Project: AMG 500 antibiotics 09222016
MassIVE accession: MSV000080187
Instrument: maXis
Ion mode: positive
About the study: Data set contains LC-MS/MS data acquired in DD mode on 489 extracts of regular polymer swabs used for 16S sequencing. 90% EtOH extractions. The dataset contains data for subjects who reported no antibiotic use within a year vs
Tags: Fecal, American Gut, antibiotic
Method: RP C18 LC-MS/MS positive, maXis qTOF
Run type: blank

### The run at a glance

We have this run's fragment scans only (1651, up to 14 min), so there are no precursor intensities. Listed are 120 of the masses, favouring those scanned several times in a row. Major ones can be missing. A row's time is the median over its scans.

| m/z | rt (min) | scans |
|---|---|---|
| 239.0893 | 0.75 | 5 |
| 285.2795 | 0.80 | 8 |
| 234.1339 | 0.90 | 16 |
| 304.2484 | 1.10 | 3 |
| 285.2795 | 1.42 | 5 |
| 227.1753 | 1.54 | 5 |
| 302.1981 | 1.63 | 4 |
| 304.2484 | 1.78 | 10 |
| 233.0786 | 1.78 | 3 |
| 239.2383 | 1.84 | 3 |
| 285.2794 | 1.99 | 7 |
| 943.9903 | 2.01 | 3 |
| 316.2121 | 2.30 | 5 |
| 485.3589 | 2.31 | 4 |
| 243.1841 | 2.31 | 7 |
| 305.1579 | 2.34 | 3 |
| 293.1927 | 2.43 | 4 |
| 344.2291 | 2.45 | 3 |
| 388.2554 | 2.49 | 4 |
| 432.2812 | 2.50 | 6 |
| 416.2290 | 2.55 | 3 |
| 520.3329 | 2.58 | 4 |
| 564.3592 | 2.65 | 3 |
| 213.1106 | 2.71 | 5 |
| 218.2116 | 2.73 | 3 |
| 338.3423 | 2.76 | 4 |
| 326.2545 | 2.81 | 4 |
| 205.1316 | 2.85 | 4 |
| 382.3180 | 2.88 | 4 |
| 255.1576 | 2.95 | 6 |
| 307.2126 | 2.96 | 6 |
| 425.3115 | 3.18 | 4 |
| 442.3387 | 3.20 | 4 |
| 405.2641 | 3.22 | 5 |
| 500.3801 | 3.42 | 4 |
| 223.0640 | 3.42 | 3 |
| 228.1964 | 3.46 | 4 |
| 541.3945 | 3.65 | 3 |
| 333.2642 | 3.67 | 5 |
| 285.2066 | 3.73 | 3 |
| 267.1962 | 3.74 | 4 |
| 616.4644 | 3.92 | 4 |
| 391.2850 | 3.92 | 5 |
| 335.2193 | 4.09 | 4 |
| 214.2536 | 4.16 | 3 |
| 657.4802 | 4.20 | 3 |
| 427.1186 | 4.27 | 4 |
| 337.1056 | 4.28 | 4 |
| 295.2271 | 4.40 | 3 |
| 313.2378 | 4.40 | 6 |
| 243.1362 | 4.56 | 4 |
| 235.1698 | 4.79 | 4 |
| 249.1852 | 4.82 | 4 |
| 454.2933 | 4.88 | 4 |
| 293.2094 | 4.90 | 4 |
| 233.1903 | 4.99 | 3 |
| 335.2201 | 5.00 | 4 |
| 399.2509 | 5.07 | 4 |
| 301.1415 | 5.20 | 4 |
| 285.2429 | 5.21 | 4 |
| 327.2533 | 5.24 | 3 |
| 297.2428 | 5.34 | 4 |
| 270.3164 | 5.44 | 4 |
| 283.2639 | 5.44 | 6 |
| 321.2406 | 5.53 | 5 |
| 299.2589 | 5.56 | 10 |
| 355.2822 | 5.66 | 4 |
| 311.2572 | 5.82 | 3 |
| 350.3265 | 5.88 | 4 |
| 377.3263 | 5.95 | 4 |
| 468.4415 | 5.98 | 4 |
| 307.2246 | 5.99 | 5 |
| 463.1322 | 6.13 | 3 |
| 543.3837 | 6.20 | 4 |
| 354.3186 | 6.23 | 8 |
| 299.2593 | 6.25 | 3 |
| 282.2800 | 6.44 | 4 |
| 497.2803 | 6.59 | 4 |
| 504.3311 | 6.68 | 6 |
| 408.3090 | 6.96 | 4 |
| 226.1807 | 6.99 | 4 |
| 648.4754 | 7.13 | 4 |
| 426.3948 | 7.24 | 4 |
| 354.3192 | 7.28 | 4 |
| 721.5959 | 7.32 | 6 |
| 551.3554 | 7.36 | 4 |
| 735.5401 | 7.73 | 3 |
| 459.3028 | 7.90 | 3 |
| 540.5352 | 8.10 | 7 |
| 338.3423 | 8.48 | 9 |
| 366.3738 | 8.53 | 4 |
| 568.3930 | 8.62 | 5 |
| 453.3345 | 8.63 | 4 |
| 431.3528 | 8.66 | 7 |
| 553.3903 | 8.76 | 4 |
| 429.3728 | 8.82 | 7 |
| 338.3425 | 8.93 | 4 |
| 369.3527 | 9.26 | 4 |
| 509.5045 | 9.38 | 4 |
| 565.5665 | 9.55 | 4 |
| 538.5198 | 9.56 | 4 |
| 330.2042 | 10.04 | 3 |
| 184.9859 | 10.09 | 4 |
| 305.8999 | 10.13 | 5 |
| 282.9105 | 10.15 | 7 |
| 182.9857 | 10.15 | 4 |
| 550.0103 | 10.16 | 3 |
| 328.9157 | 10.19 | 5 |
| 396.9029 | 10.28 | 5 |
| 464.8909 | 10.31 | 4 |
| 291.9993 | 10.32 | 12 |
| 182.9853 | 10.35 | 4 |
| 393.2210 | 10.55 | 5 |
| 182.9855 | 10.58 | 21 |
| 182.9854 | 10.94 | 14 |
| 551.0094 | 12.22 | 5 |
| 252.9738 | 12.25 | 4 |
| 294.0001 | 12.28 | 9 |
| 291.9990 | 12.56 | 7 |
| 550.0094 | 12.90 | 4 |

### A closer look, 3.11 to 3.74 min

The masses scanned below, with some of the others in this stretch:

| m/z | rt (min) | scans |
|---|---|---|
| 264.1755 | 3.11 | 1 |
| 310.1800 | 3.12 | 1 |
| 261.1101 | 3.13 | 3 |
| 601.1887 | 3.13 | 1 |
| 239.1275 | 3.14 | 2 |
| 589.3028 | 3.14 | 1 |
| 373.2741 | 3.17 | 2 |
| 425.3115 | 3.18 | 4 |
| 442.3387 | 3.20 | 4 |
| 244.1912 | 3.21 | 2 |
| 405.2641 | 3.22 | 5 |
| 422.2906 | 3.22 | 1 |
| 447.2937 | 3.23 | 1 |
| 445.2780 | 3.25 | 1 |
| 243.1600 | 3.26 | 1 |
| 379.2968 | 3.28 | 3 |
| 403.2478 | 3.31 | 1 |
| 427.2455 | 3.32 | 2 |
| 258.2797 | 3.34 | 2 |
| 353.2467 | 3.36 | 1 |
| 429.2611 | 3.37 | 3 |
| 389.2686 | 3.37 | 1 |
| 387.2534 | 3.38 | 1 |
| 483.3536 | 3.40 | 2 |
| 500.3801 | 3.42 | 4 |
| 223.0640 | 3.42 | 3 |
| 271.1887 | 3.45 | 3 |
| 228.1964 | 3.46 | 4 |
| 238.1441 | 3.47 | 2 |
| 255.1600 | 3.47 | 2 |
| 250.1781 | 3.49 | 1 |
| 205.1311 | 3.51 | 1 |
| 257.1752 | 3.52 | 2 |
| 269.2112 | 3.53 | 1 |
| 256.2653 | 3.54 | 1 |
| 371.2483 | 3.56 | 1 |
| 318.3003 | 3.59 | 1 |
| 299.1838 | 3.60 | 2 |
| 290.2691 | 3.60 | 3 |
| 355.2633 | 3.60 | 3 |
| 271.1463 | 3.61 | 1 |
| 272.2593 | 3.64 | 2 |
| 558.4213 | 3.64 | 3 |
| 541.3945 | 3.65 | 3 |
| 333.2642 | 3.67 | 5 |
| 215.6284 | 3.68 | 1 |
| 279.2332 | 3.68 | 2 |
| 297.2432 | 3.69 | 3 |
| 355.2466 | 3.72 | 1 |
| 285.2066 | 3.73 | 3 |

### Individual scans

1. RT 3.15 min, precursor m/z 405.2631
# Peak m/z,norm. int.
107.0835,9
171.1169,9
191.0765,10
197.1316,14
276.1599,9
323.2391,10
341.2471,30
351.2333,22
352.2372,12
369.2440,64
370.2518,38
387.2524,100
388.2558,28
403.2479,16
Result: Ion formula C24H37O5+; adduct and structure open. Likely class: Steroids and steroid derivatives.
Peak assignments:
  m/z 171.1169 C13H15+
  m/z 197.1316 C15H17+
  m/z 341.2471 C23H33O2+ (CH2O2 + H2O lost)
  m/z 351.2333 C24H31O2+ (3 H2O lost)
  m/z 369.2440 C24H33O3+ (2 H2O lost)
  m/z 370.2518 C24H34O3+•
  m/z 387.2524 C24H35O4+ (H2O lost)
Structure candidates for C24H36O5 [M+H]+, most likely first:
  2beta,3beta-Dihydroxy-6-oxo-5alpha-chol-7-en-24-oic acid, CC(CCC(=O)O)C1CCC2C3=CC(=O)C4CC(O)C(O)CC4(C)C3CCC21C 7%
  3alpha-Hydroxy-1,7-dioxo-5beta-cholan-24-oic Acid, CC(CCC(=O)O)C1CCC2C3C(=O)CC4CC(O)CC(=O)C4(C)C3CCC12C 4%
  3alpha,11-Dihydroxy-12-oxo-5beta-chol-9(11)-en-24-oic Acid, CC(CCC(=O)O)C1CCC2C3CCC4CC(O)CCC4(C)C3=C(O)C(=O)C12C 3%
  not listed 86%

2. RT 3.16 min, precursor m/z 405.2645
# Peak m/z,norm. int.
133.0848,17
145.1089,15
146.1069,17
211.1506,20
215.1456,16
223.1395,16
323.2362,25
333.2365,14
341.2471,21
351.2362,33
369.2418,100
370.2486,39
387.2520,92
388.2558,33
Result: Ion formula C24H37O5+; adduct and structure open.
Peak assignments:
  m/z 323.2362 C23H31O+
  m/z 341.2471 C23H33O2+ (CH2O2 + H2O lost)
  m/z 369.2418 C24H33O3+ (2 H2O lost)
  m/z 370.2486 C24H34O3+•
  m/z 387.2520 C24H35O4+ (H2O lost)
Structure candidates for C24H36O5 [M+H]+, most likely first:
  2beta,3beta-Dihydroxy-6-oxo-5alpha-chol-7-en-24-oic acid, CC(CCC(=O)O)C1CCC2C3=CC(=O)C4CC(O)C(O)CC4(C)C3CCC21C 14%
  3alpha-Hydroxy-1,7-dioxo-5beta-cholan-24-oic Acid, CC(CCC(=O)O)C1CCC2C3C(=O)CC4CC(O)CC(=O)C4(C)C3CCC12C 11%
  3alpha,11-Dihydroxy-12-oxo-5beta-chol-9(11)-en-24-oic Acid, CC(CCC(=O)O)C1CCC2C3CCC4CC(O)CCC4(C)C3=C(O)C(=O)C12C 7%
  6,7-diketolithocholic acid, CC(CCC(=O)O)C1CCC2C3C(=O)C(=O)C4CC(O)CCC4(C)C3CCC12C 5%
  not listed 63%

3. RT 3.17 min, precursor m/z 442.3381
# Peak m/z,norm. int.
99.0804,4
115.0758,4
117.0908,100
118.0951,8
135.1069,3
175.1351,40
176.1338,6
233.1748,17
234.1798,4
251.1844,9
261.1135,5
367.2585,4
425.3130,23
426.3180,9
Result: Ion formula C21H48NO8+; adduct and structure open. Likely class: Organooxygen compounds.
Peak assignments:
  m/z 115.0758 C6H11O2+
  m/z 117.0908 C6H13O2+
  m/z 175.1351 C12H17N+•
  m/z 233.1748 C12H25O4+
  m/z 251.1844 C12H27O5+ (C9H21NO3 lost)
  m/z 425.3130 C21H45O8+ (NH3 lost)

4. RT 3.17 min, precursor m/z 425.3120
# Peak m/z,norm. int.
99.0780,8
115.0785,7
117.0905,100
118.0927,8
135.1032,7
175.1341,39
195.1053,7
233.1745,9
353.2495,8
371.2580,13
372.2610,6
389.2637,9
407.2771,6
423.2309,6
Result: Likely PPG (7), CC(O)COC(C)COC(C)COC(C)COC(C)COC(C)COC(C)CO (C21H44O8, [M+H]+).
Peak assignments:
  m/z 117.0905 C6H13O2+
  m/z 233.1745 C12H25O4+ (C9H20O4 lost)
Structure candidates for C21H44O8 [M+H]+, most likely first:
  PPG (7), CC(O)COC(C)COC(C)COC(C)COC(C)COC(C)COC(C)CO 83%
  not listed 17%

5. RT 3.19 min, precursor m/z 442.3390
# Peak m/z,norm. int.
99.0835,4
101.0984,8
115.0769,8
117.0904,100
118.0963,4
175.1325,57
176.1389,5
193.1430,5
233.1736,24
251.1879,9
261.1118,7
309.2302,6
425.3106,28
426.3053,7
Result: Appears at about the same time as scan 4, and the two masses fit one molecule, C21H44O8, as [M+H]+ there and [M+NH4]+ here. Likely PPG (7), CC(O)COC(C)COC(C)COC(C)COC(C)COC(C)COC(C)CO (C21H44O8, [M+NH4]+).
Peak assignments:
  m/z 117.0904 C6H13O2+
  m/z 175.1325 C9H19O3+
  m/z 193.1430 C9H21O4+
  m/z 233.1736 C12H25O4+
  m/z 425.3106 C21H45O8+ (NH3 lost)
  m/z 426.3053 C20H44NO8+ (CH4 lost)
Structure candidates for C21H44O8 [M+NH4]+, most likely first:
  PPG (7), CC(O)COC(C)COC(C)COC(C)COC(C)COC(C)COC(C)CO 73%
  CC(O)COCC(C)OCC(C)OCC(C)OCC(C)OCC(C)OCC(C)O 4%
  not listed 23%

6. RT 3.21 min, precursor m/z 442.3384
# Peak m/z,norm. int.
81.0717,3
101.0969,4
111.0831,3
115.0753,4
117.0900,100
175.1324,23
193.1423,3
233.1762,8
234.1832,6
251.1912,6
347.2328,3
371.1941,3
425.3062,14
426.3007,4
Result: Elutes with scan 4, and the two masses fit one molecule, C21H44O8, as [M+H]+ there and [M+NH4]+ here. Likely PPG (7), CC(O)COC(C)COC(C)COC(C)COC(C)COC(C)COC(C)CO (C21H44O8, [M+NH4]+).
Peak assignments:
  m/z 101.0969 C6H13O+
  m/z 115.0753 C6H11O2+
  m/z 117.0900 C6H13O2+
  m/z 175.1324 C9H19O3+
Structure candidates for C21H44O8 [M+NH4]+, most likely first:
  PPG (7), CC(O)COC(C)COC(C)COC(C)COC(C)COC(C)COC(C)CO 72%
  CC(O)COCC(C)OCC(C)OCC(C)OCC(C)OCC(C)OCC(C)O 4%
  not listed 24%

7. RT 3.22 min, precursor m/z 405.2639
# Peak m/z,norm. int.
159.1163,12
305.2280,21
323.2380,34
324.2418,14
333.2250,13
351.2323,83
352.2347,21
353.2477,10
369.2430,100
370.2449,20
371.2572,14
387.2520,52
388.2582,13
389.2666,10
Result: Formula C24H36O5, ion [M+H]+. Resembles 3a-7,12-diketo-cholanic-acid (C12C(=O)CC3CC(O)CCC3(C)C1CC(=O)C1(C)C(C(C)CCC(=O)O)CCC21) but not peak for peak; possibly an isomer. Belongs to Lipids and lipid-like molecules / Steroids and steroid derivatives.
Peak assignments:
  m/z 305.2280 C23H29+
  m/z 323.2380 C23H31O+
  m/z 351.2323 C24H31O2+ (3 H2O lost)
  m/z 369.2430 C24H33O3+ (2 H2O lost)
  m/z 387.2520 C24H35O4+ (H2O lost)

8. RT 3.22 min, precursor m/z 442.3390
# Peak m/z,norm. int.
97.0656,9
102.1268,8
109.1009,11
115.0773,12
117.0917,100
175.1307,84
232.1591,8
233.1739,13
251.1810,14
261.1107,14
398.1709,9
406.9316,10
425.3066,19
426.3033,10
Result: Elutes with scan 4, and together they fit one molecule, C21H44O8, as [M+H]+ there and [M+NH4]+ here. [M+NH4]+ of C21H44O8; a weak lead is PPG (7), CC(O)COC(C)COC(C)COC(C)COC(C)COC(C)COC(C)CO or something close to it.

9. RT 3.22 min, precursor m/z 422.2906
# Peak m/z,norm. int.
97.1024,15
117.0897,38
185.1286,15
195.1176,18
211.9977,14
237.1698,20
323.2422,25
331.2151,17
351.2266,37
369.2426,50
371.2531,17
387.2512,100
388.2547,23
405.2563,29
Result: Appears at about the same time as scan 7, and together they fit one molecule, C24H36O5, as [M+H]+ there and [M+NH4]+ here. [M+NH4]+ of C24H36O5; a weak lead is 3a-7,12-diketo-cholanic-acid, CC(CCC(=O)O)C1CCC2C3C(=O)CC4CC(O)CCC4(C)C3CC(=O)C12C or something close to it.

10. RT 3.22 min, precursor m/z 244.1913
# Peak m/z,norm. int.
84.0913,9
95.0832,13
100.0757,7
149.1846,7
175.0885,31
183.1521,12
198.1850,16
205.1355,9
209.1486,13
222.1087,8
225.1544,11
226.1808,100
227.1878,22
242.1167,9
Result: C13H26NO3+; most likely C13H25NO3 as [M+H]+. No structure assigned.
Peak assignments:
  m/z 100.0757 C5H10NO+ (C8H16O2 lost)
  m/z 198.1850 C12H24NO+ (CH2O2 lost)
  m/z 226.1808 C13H24NO2+ (H2O lost)

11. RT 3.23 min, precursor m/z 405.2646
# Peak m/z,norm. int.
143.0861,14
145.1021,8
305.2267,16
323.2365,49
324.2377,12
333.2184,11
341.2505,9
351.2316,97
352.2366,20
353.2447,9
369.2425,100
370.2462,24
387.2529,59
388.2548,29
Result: Level 3: C24H36O5 | [M+H]+ | 3a-7,12-diketo-cholanic-acid or isomer | CC(CCC(=O)O)C1CCC2C3C(=O)CC4CC(O)CCC4(C)C3CC(=O)C12C. Class: Lipids and lipid-like molecules / Steroids and steroid derivatives.
Peak assignments:
  m/z 305.2267 C23H29+
  m/z 323.2365 C23H31O+
  m/z 351.2316 C24H31O2+ (3 H2O lost)
  m/z 369.2425 C24H33O3+ (2 H2O lost)
  m/z 387.2529 C24H35O4+ (H2O lost)

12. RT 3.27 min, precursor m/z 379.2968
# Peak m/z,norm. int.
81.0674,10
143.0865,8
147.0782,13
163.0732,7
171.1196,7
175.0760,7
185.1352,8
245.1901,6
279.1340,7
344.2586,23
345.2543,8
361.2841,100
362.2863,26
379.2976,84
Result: Tentative composition C22H39N2O3+. This scan alone may not settle the call.
Peak assignments:
  m/z 143.0865 C11H11+
  m/z 175.0760 C11H11O2+
  m/z 245.1901 C17H25O+ (C5H14N2O2 lost)
  m/z 344.2586 C22H34NO2+ (H2O + NH3 lost)
  m/z 345.2543 C21H33N2O2+
  m/z 361.2841 C22H37N2O2+ (H2O lost)
  m/z 379.2976 C22H39N2O3+ (precursor)

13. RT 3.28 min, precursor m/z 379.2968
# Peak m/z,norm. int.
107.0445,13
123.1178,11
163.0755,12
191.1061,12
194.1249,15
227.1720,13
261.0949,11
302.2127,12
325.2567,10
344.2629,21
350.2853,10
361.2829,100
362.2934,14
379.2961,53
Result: Tentative composition C22H39N2O3+. This scan alone may not settle the call.
Peak assignments:
  m/z 107.0445 C2H7N2O3+
  m/z 123.1178 C9H15+
  m/z 163.0755 C10H11O2+
  m/z 191.1061 C12H15O2+ (C10H24N2O lost)
  m/z 302.2127 C19H28NO2+
  m/z 361.2829 C22H37N2O2+ (H2O lost)
  m/z 362.2934 C22H38N2O2+•
  m/z 379.2961 C22H39N2O3+ (precursor)

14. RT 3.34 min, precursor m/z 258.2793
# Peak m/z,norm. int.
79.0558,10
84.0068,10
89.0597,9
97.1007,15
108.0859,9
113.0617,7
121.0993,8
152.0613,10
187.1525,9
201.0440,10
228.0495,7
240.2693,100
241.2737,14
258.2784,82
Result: C16H36NO+; most likely C16H35NO as [M+H]+. No structure assigned.
Peak assignments:
  m/z 97.1007 C7H13+
  m/z 240.2693 C16H34N+ (H2O lost)
  m/z 258.2784 C16H36NO+ (precursor)
Structure candidates for C16H35NO [M+H]+, most likely first:
  1-aminohexadecan-2-ol, CCCCCCCCCCCCCCC(O)CN 10%
  not listed 90%

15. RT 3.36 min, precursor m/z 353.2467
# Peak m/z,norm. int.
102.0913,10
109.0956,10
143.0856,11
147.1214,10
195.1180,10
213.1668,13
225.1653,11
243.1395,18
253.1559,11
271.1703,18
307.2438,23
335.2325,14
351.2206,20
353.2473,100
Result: Tentative composition C24H33O2+. Possibly formed in the source.

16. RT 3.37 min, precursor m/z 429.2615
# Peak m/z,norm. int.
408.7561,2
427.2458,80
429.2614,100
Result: Ion formula C24H38NaO5+; adduct and structure open. Another ion of the same compound would help confirm this.

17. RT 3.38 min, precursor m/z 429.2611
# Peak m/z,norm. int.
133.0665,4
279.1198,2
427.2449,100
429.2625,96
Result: Tentative composition C24H38NaO5+. Another ion of the same compound would help confirm this.

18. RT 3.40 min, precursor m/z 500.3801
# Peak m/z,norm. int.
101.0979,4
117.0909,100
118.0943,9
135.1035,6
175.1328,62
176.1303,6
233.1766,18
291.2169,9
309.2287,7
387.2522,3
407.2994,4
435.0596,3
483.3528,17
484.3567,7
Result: Likely PPG (8), CC(O)COC(C)COC(C)COC(C)COC(C)COC(C)COC(C)COC(C)CO or a close isomer (C24H50O9, [M+NH4]+). Likely class: Organooxygen compounds.
Peak assignments:
  m/z 117.0909 C6H13O2+
  m/z 175.1328 C9H19O3+
  m/z 233.1766 C15H23NO+•
  m/z 309.2287 C15H33O6+ (C9H21NO3 lost)
  m/z 483.3528 C24H51O9+ (NH3 lost)
Structure candidates for C24H50O9 [M+NH4]+, most likely first:
  PPG (8), CC(O)COC(C)COC(C)COC(C)COC(C)COC(C)COC(C)COC(C)CO 43%
  CC(O)COC(C)COC(C)COC(C)COCC(C)OCC(C)OCC(C)OCC(C)O 8%
  OCCCOCCCOCCCOCCCOCCCOCCCOCCCOCCCO 4%
  not listed 45%

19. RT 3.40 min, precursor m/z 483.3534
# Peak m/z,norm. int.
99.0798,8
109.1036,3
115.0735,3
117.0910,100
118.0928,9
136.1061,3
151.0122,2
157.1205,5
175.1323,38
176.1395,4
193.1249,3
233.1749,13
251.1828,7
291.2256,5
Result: Elutes with scan 18, and the two masses fit one molecule, C24H50O9, as [M+NH4]+ there and [M+H]+ here. Likely PPG (8), CC(O)COC(C)COC(C)COC(C)COC(C)COC(C)COC(C)COC(C)CO (C24H50O9, [M+H]+). This scan alone may not settle the call.
Peak assignments:
  m/z 99.0798 C6H11O+
  m/z 117.0910 C6H13O2+
  m/z 175.1323 C9H19O3+
  m/z 233.1749 C12H25O4+
Structure candidates for C24H50O9 [M+H]+, most likely first:
  PPG (8), CC(O)COC(C)COC(C)COC(C)COC(C)COC(C)COC(C)COC(C)CO 78%
  CC(O)COC(C)COC(C)COC(C)COCC(C)OCC(C)OCC(C)OCC(C)O 4%
  not listed 18%

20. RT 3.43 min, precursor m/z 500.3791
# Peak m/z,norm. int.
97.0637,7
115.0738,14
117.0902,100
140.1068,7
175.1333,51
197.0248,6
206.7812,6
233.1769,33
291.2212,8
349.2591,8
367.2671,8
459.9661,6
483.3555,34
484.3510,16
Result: Ion formula C24H54NO9+; adduct and structure open. Likely class: Organooxygen compounds.
Peak assignments:
  m/z 97.0637 C6H9O+
  m/z 117.0902 C6H13O2+
  m/z 175.1333 C9H19O3+
  m/z 233.1769 C15H23NO+•
  m/z 367.2671 C18H39O7+ (C6H15NO2 lost)
  m/z 483.3555 C24H51O9+ (NH3 lost)
  m/z 484.3510 C23H50NO9+ (CH4 lost)

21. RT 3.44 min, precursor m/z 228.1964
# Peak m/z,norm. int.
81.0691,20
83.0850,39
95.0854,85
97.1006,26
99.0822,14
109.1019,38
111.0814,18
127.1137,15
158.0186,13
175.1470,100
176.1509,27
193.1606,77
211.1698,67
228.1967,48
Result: Ion formula C13H26NO2+; adduct and structure open.
Peak assignments:
  m/z 81.0691 C6H9+ (C7H17NO2 lost)
  m/z 83.0850 C6H11+ (C7H15NO2 lost)
  m/z 95.0854 C7H11+ (C6H15NO2 lost)
  m/z 97.1006 C7H13+ (C6H13NO2 lost)
  m/z 109.1019 C8H13+ (C5H13NO2 lost)
  m/z 111.0814 C7H11O+ (C6H15NO lost)
  m/z 175.1470 C13H19+ (2 H2O + NH3 lost)
  m/z 211.1698 C13H23O2+ (NH3 lost)
  m/z 228.1967 C13H26NO2+ (precursor)

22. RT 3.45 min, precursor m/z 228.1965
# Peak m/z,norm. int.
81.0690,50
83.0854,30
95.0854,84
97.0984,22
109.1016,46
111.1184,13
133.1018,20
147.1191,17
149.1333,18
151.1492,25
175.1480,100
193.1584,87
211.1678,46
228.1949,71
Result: Ion formula C13H26NO2+; adduct and structure open.
Peak assignments:
  m/z 81.0690 C6H9+ (C7H17NO2 lost)
  m/z 83.0854 C6H11+ (C7H15NO2 lost)
  m/z 95.0854 C7H11+ (C6H15NO2 lost)
  m/z 109.1016 C8H13+ (C5H13NO2 lost)
  m/z 133.1018 C10H13+
  m/z 149.1333 C11H17+
  m/z 175.1480 C13H19+ (2 H2O + NH3 lost)
  m/z 193.1584 C13H21O+ (H2O + NH3 lost)
  m/z 211.1678 C13H23O2+ (NH3 lost)
  m/z 228.1949 C13H26NO2+ (precursor)

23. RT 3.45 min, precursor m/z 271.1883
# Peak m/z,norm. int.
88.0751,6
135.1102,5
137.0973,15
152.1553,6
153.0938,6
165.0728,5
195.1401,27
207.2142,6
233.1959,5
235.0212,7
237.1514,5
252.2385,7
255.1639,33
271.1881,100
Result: No formula scored well. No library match.

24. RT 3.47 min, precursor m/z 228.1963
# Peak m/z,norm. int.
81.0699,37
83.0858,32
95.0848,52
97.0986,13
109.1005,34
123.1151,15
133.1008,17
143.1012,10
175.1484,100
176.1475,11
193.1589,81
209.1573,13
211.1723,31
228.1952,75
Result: Formula only (level 4): ion C13H26NO2+; adduct uncertain.
Peak assignments:
  m/z 81.0699 C6H9+ (C7H17NO2 lost)
  m/z 83.0858 C6H11+ (C7H15NO2 lost)
  m/z 95.0848 C7H11+ (C6H15NO2 lost)
  m/z 109.1005 C8H13+ (C5H13NO2 lost)
  m/z 133.1008 C10H13+
  m/z 175.1484 C13H19+ (2 H2O + NH3 lost)
  m/z 193.1589 C13H21O+ (H2O + NH3 lost)
  m/z 228.1952 C13H26NO2+ (precursor)

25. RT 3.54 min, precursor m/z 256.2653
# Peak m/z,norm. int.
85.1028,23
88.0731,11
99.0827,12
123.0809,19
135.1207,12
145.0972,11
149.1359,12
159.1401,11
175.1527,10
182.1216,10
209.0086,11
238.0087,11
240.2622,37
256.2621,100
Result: Tentative composition C16H34NO+. The call may need more than this one scan.

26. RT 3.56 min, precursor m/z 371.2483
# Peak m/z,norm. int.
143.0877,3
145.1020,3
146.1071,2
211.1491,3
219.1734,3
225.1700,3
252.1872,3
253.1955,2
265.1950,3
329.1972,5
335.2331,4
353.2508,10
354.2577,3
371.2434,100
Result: Small ions: 145.1020 C11H13+. No formula scored well. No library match.

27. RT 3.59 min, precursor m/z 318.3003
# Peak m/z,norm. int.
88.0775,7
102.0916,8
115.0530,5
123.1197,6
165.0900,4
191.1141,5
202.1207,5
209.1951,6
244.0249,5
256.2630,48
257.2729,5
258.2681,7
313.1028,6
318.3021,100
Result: Ion formula C18H40NO3+; adduct and structure open. Likely class: Organonitrogen compounds.
Peak assignments:
  m/z 102.0916 C5H12NO+
  m/z 256.2630 C16H34NO+ (C2H6O2 lost)
  m/z 318.3021 C18H40NO3+ (precursor)

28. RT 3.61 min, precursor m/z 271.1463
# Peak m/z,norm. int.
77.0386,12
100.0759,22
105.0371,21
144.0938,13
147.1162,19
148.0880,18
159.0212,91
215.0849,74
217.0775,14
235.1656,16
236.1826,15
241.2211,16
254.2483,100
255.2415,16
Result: Tentative composition C14H24O3P+.

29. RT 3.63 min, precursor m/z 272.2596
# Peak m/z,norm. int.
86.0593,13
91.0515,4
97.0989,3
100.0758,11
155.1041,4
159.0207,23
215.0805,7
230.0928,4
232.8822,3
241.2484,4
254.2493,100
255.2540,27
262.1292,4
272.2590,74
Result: C16H34NO2+; most likely C16H33NO2 as [M+H]+. No structure assigned.
Peak assignments:
  m/z 86.0593 C4H8NO+ (C12H26O lost)
  m/z 100.0758 C5H10NO+ (C11H24O lost)
  m/z 254.2493 C16H32NO+ (H2O lost)
  m/z 272.2590 C16H34NO2+ (precursor)

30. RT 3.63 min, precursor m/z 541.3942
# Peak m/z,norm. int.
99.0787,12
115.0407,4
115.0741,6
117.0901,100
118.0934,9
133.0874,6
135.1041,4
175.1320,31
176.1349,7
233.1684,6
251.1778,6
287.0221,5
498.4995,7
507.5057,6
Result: Likely PPG (9), CC(O)COC(C)COC(C)COC(C)COC(C)COC(C)COC(C)COC(C)COC(C)CO (C27H56O10, [M+H]+). Likely class: Organooxygen compounds.
Peak assignments:
  m/z 117.0901 C6H13O2+
  m/z 175.1320 C9H19O3+
  m/z 251.1778 C19H23+
Structure candidates for C27H56O10 [M+H]+, most likely first:
  PPG (9), CC(O)COC(C)COC(C)COC(C)COC(C)COC(C)COC(C)COC(C)COC(C)CO 83%
  not listed 17%

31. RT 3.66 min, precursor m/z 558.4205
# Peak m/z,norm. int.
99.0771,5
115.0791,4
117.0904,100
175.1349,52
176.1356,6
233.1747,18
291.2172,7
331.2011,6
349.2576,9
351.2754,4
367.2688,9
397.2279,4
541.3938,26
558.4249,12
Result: Comes out with scan 30, and the two masses fit one molecule, C27H56O10, as [M+H]+ there and [M+NH4]+ here. The ion is then C27H60NO10+.
Peak assignments:
  m/z 117.0904 C6H13O2+
  m/z 175.1349 C12H17N+•
  m/z 233.1747 C12H25O4+
  m/z 291.2172 C15H31O5+
  m/z 351.2754 C18H39O6+
  m/z 367.2688 C18H39O7+ (C9H21NO3 lost)
  m/z 541.3938 C27H57O10+ (NH3 lost)
  m/z 558.4249 C27H60NO10+ (precursor)

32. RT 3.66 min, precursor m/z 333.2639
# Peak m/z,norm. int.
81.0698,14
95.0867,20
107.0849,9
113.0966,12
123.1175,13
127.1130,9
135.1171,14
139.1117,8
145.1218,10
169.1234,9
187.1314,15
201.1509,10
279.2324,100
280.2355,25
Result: C18H37O5+; most likely C18H36O5 as [M+H]+. No structure assigned.
Peak assignments:
  m/z 81.0698 C6H9+
  m/z 107.0849 C8H11+
  m/z 113.0966 C7H13O+
  m/z 123.1175 C9H15+
  m/z 135.1171 C10H15+
  m/z 139.1117 C9H15O+
  m/z 145.1218 C8H17O2+ (C10H20O3 lost)
  m/z 279.2324 C18H31O2+ (3 H2O lost)
Structure candidates for C18H36O5 [M+H]+, most likely first:
  10,11,12-trihydroxyoctadecanoic acid, CCCCCCC(O)C(O)C(O)CCCCCCCCC(=O)O 9%
  9,11,12-trihydroxyoctadecanoic acid, CCCCCCC(O)C(O)CC(O)CCCCCCCC(=O)O 4%
  9,10,12-trihydroxyoctadecanoic acid, CCCCCCC(O)CC(O)C(O)CCCCCCCC(=O)O 4%
  Isophloionolic acid, O=C(O)CCCCCCCC(O)C(O)CCCCCCCCO 3%
  not listed 80%

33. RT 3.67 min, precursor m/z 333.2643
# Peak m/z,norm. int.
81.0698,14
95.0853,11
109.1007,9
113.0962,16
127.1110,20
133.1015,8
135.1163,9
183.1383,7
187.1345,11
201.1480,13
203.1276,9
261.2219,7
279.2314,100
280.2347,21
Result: C18H37O5+; most likely C18H36O5 as [M+H]+. No structure assigned. Likely class: Fatty Acyls.
Peak assignments:
  m/z 81.0698 C6H9+
  m/z 95.0853 C7H11+
  m/z 109.1007 C8H13+
  m/z 113.0962 C7H13O+
  m/z 127.1110 C8H15O+
  m/z 133.1015 C10H13+
  m/z 135.1163 C10H15+
  m/z 183.1383 C11H19O2+
  m/z 201.1480 C11H21O3+ (C7H16O2 lost)
  m/z 203.1276 C10H19O4+ (C8H18O lost)
  m/z 261.2219 C18H29O+
  m/z 279.2314 C18H31O2+ (3 H2O lost)
Structure candidates for C18H36O5 [M+H]+, most likely first:
  10,11,12-trihydroxyoctadecanoic acid, CCCCCCC(O)C(O)C(O)CCCCCCCCC(=O)O 9%
  9,11,12-trihydroxyoctadecanoic acid, CCCCCCC(O)C(O)CC(O)CCCCCCCC(=O)O 4%
  9,10,12-trihydroxyoctadecanoic acid, CCCCCCC(O)CC(O)C(O)CCCCCCCC(=O)O 4%
  Isophloionolic acid, O=C(O)CCCCCCCC(O)C(O)CCCCCCCCO 3%
  not listed 80%

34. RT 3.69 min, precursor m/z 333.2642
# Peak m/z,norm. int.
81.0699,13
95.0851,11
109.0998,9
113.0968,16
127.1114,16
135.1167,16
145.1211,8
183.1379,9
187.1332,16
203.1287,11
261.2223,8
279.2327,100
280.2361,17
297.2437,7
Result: C18H37O5+; most likely C18H36O5 as [M+H]+. No structure assigned. Likely class: Fatty Acyls.
Peak assignments:
  m/z 81.0699 C6H9+
  m/z 95.0851 C7H11+
  m/z 113.0968 C7H13O+
  m/z 127.1114 C8H15O+
  m/z 135.1167 C10H15+
  m/z 183.1379 C11H19O2+
  m/z 187.1332 C10H19O3+ (C8H18O2 lost)
  m/z 203.1287 C10H19O4+ (C8H18O lost)
  m/z 261.2223 C18H29O+
  m/z 279.2327 C18H31O2+ (3 H2O lost)
  m/z 297.2437 C18H33O3+ (2 H2O lost)
Structure candidates for C18H36O5 [M+H]+, most likely first:
  10,11,12-trihydroxyoctadecanoic acid, CCCCCCC(O)C(O)C(O)CCCCCCCCC(=O)O 9%
  9,11,12-trihydroxyoctadecanoic acid, CCCCCCC(O)C(O)CC(O)CCCCCCCC(=O)O 4%
  9,10,12-trihydroxyoctadecanoic acid, CCCCCCC(O)CC(O)C(O)CCCCCCCC(=O)O 4%
  Isophloionolic acid, O=C(O)CCCCCCCC(O)C(O)CCCCCCCCO 3%
  not listed 80%

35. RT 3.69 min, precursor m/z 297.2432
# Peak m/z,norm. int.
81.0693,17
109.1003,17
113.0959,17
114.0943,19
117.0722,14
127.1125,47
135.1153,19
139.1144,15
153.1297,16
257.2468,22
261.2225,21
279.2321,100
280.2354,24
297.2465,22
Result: Comes out with scan 32, and the two masses fit one molecule, C18H36O5, as [M+H]+ there and [M+H-2H2O]+ here. The ion is then C18H33O3+.
Peak assignments:
  m/z 81.0693 C6H9+
  m/z 109.1003 C8H13+ (C10H20O3 lost)
  m/z 113.0959 C7H13O+ (C11H20O2 lost)
  m/z 127.1125 C8H15O+ (C10H18O2 lost)
  m/z 261.2225 C18H29O+ (2 H2O lost)
  m/z 279.2321 C18H31O2+ (H2O lost)

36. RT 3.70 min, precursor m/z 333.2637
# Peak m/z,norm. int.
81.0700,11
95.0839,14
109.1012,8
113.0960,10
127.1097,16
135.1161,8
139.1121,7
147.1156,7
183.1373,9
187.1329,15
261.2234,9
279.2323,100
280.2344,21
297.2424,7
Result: C18H37O5+; most likely C18H36O5 as [M+H]+. No structure assigned. Likely class: Fatty Acyls.
Peak assignments:
  m/z 81.0700 C6H9+
  m/z 109.1012 C8H13+
  m/z 113.0960 C7H13O+
  m/z 135.1161 C10H15+
  m/z 139.1121 C9H15O+
  m/z 183.1373 C11H19O2+
  m/z 187.1329 C10H19O3+ (C8H18O2 lost)
  m/z 279.2323 C18H31O2+ (3 H2O lost)
  m/z 297.2424 C18H33O3+ (2 H2O lost)
Structure candidates for C18H36O5 [M+H]+, most likely first:
  10,11,12-trihydroxyoctadecanoic acid, CCCCCCC(O)C(O)C(O)CCCCCCCCC(=O)O 9%
  9,11,12-trihydroxyoctadecanoic acid, CCCCCCC(O)C(O)CC(O)CCCCCCCC(=O)O 4%
  9,10,12-trihydroxyoctadecanoic acid, CCCCCCC(O)CC(O)C(O)CCCCCCCC(=O)O 4%
  Isophloionolic acid, O=C(O)CCCCCCCC(O)C(O)CCCCCCCCO 3%
  not listed 80%

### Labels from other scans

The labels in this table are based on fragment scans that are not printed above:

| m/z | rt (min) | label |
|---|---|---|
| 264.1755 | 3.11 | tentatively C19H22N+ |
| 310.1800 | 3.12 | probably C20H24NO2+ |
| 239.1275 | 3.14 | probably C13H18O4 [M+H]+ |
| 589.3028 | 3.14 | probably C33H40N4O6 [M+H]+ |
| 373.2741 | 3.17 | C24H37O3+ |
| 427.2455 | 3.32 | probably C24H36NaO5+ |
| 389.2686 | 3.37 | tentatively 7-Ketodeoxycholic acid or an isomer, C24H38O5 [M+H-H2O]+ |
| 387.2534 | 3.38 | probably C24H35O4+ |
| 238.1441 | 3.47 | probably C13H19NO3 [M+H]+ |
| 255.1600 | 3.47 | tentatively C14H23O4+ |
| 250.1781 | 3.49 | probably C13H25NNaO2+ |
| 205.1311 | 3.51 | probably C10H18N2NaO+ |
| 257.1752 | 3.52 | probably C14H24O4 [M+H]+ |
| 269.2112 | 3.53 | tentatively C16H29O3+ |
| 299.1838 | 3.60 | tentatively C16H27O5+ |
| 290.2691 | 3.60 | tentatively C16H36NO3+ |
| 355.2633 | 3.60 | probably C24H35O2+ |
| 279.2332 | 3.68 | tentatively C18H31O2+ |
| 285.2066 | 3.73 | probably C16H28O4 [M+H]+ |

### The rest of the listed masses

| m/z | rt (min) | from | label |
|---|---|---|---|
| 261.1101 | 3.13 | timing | probably [M+Na]+ of the molecule that gives 239.1275 (C13H18O4) |
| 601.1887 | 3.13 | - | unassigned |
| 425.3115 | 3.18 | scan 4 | likely PPG (7), C21H44O8 [M+H]+, usually a lab contaminant |
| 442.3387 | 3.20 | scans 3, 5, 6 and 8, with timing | probably [M+NH4]+ of the molecule that gives 425.3115 (likely PPG (7)), usually a lab contaminant |
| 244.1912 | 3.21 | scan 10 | probably C13H25NO3 [M+H]+ |
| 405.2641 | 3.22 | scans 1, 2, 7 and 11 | tentatively 3a-7,12-diketo-cholanic-acid or an isomer, C24H36O5 [M+H]+ |
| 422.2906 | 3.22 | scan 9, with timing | probably [M+NH4]+ of the molecule that gives 405.2641 (tentatively 3a-7,12-diketo-cholanic-acid or an isomer) |
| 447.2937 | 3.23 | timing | probably [M+Na]+ of the molecule that gives 425.3115 (likely PPG (7)), usually a lab contaminant |
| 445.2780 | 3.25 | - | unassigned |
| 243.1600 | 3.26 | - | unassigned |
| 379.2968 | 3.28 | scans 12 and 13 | tentatively C22H39N2O3+ |
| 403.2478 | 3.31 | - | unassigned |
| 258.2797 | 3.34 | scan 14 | probably C16H35NO [M+H]+ |
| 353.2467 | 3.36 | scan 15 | tentatively C24H33O2+ |
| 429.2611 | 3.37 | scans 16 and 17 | probably C24H38NaO5+ |
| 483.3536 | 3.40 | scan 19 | likely PPG (8), C24H50O9 [M+H]+, usually a lab contaminant |
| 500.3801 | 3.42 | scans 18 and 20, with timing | probably [M+NH4]+ of the molecule that gives 483.3536 (likely PPG (8)), usually a lab contaminant |
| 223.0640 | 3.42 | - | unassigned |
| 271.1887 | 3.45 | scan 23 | unassigned |
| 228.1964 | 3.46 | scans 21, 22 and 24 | C13H26NO2+ |
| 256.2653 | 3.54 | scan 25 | tentatively C16H34NO+ |
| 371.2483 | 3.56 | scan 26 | unassigned |
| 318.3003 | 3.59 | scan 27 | C18H40NO3+ |
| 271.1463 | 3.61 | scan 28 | tentatively C14H24O3P+ |
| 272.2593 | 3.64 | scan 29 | probably C16H33NO2 [M+H]+ |
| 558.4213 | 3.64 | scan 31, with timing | probably [M+NH4]+ of the molecule that gives 541.3945 (likely PPG (9)), usually a lab contaminant |
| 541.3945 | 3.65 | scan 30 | likely PPG (9), C27H56O10 [M+H]+, usually a lab contaminant |
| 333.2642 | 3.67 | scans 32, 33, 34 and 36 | probably C18H36O5 [M+H]+ |
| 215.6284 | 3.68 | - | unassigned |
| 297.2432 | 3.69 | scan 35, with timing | probably [M+H-2H2O]+ of the molecule that gives 333.2642 (C18H36O5) |
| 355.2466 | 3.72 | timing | probably [M+Na]+ of the molecule that gives 333.2642 (C18H36O5) |

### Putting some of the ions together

- At 3.14 min, 2 masses probably come from one molecule, C13H18O4: 239.1275 [M+H]+ and 261.1101 [M+Na]+.
- At 3.18 min, 3 masses probably come from one molecule, likely PPG (7) (C21H44O8), usually a lab contaminant: 425.3115 [M+H]+, 447.2937 [M+Na]+ and 442.3387 [M+NH4]+.
- At 3.22 min, 2 masses probably come from one molecule, tentatively 3a-7,12-diketo-cholanic-acid or an isomer (C24H36O5): 405.2641 [M+H]+ and 422.2906 [M+NH4]+.
- At 3.40 min, 2 masses probably come from one molecule, likely PPG (8) (C24H50O9), usually a lab contaminant: 483.3536 [M+H]+ and 500.3801 [M+NH4]+.
- At 3.65 min, 2 masses probably come from one molecule, likely PPG (9) (C27H56O10), usually a lab contaminant: 541.3945 [M+H]+ and 558.4213 [M+NH4]+.
- At 3.67 min, 3 masses probably come from one molecule, C18H36O5: 333.2642 [M+H]+, 355.2466 [M+Na]+ and 297.2432 [M+H-2H2O]+.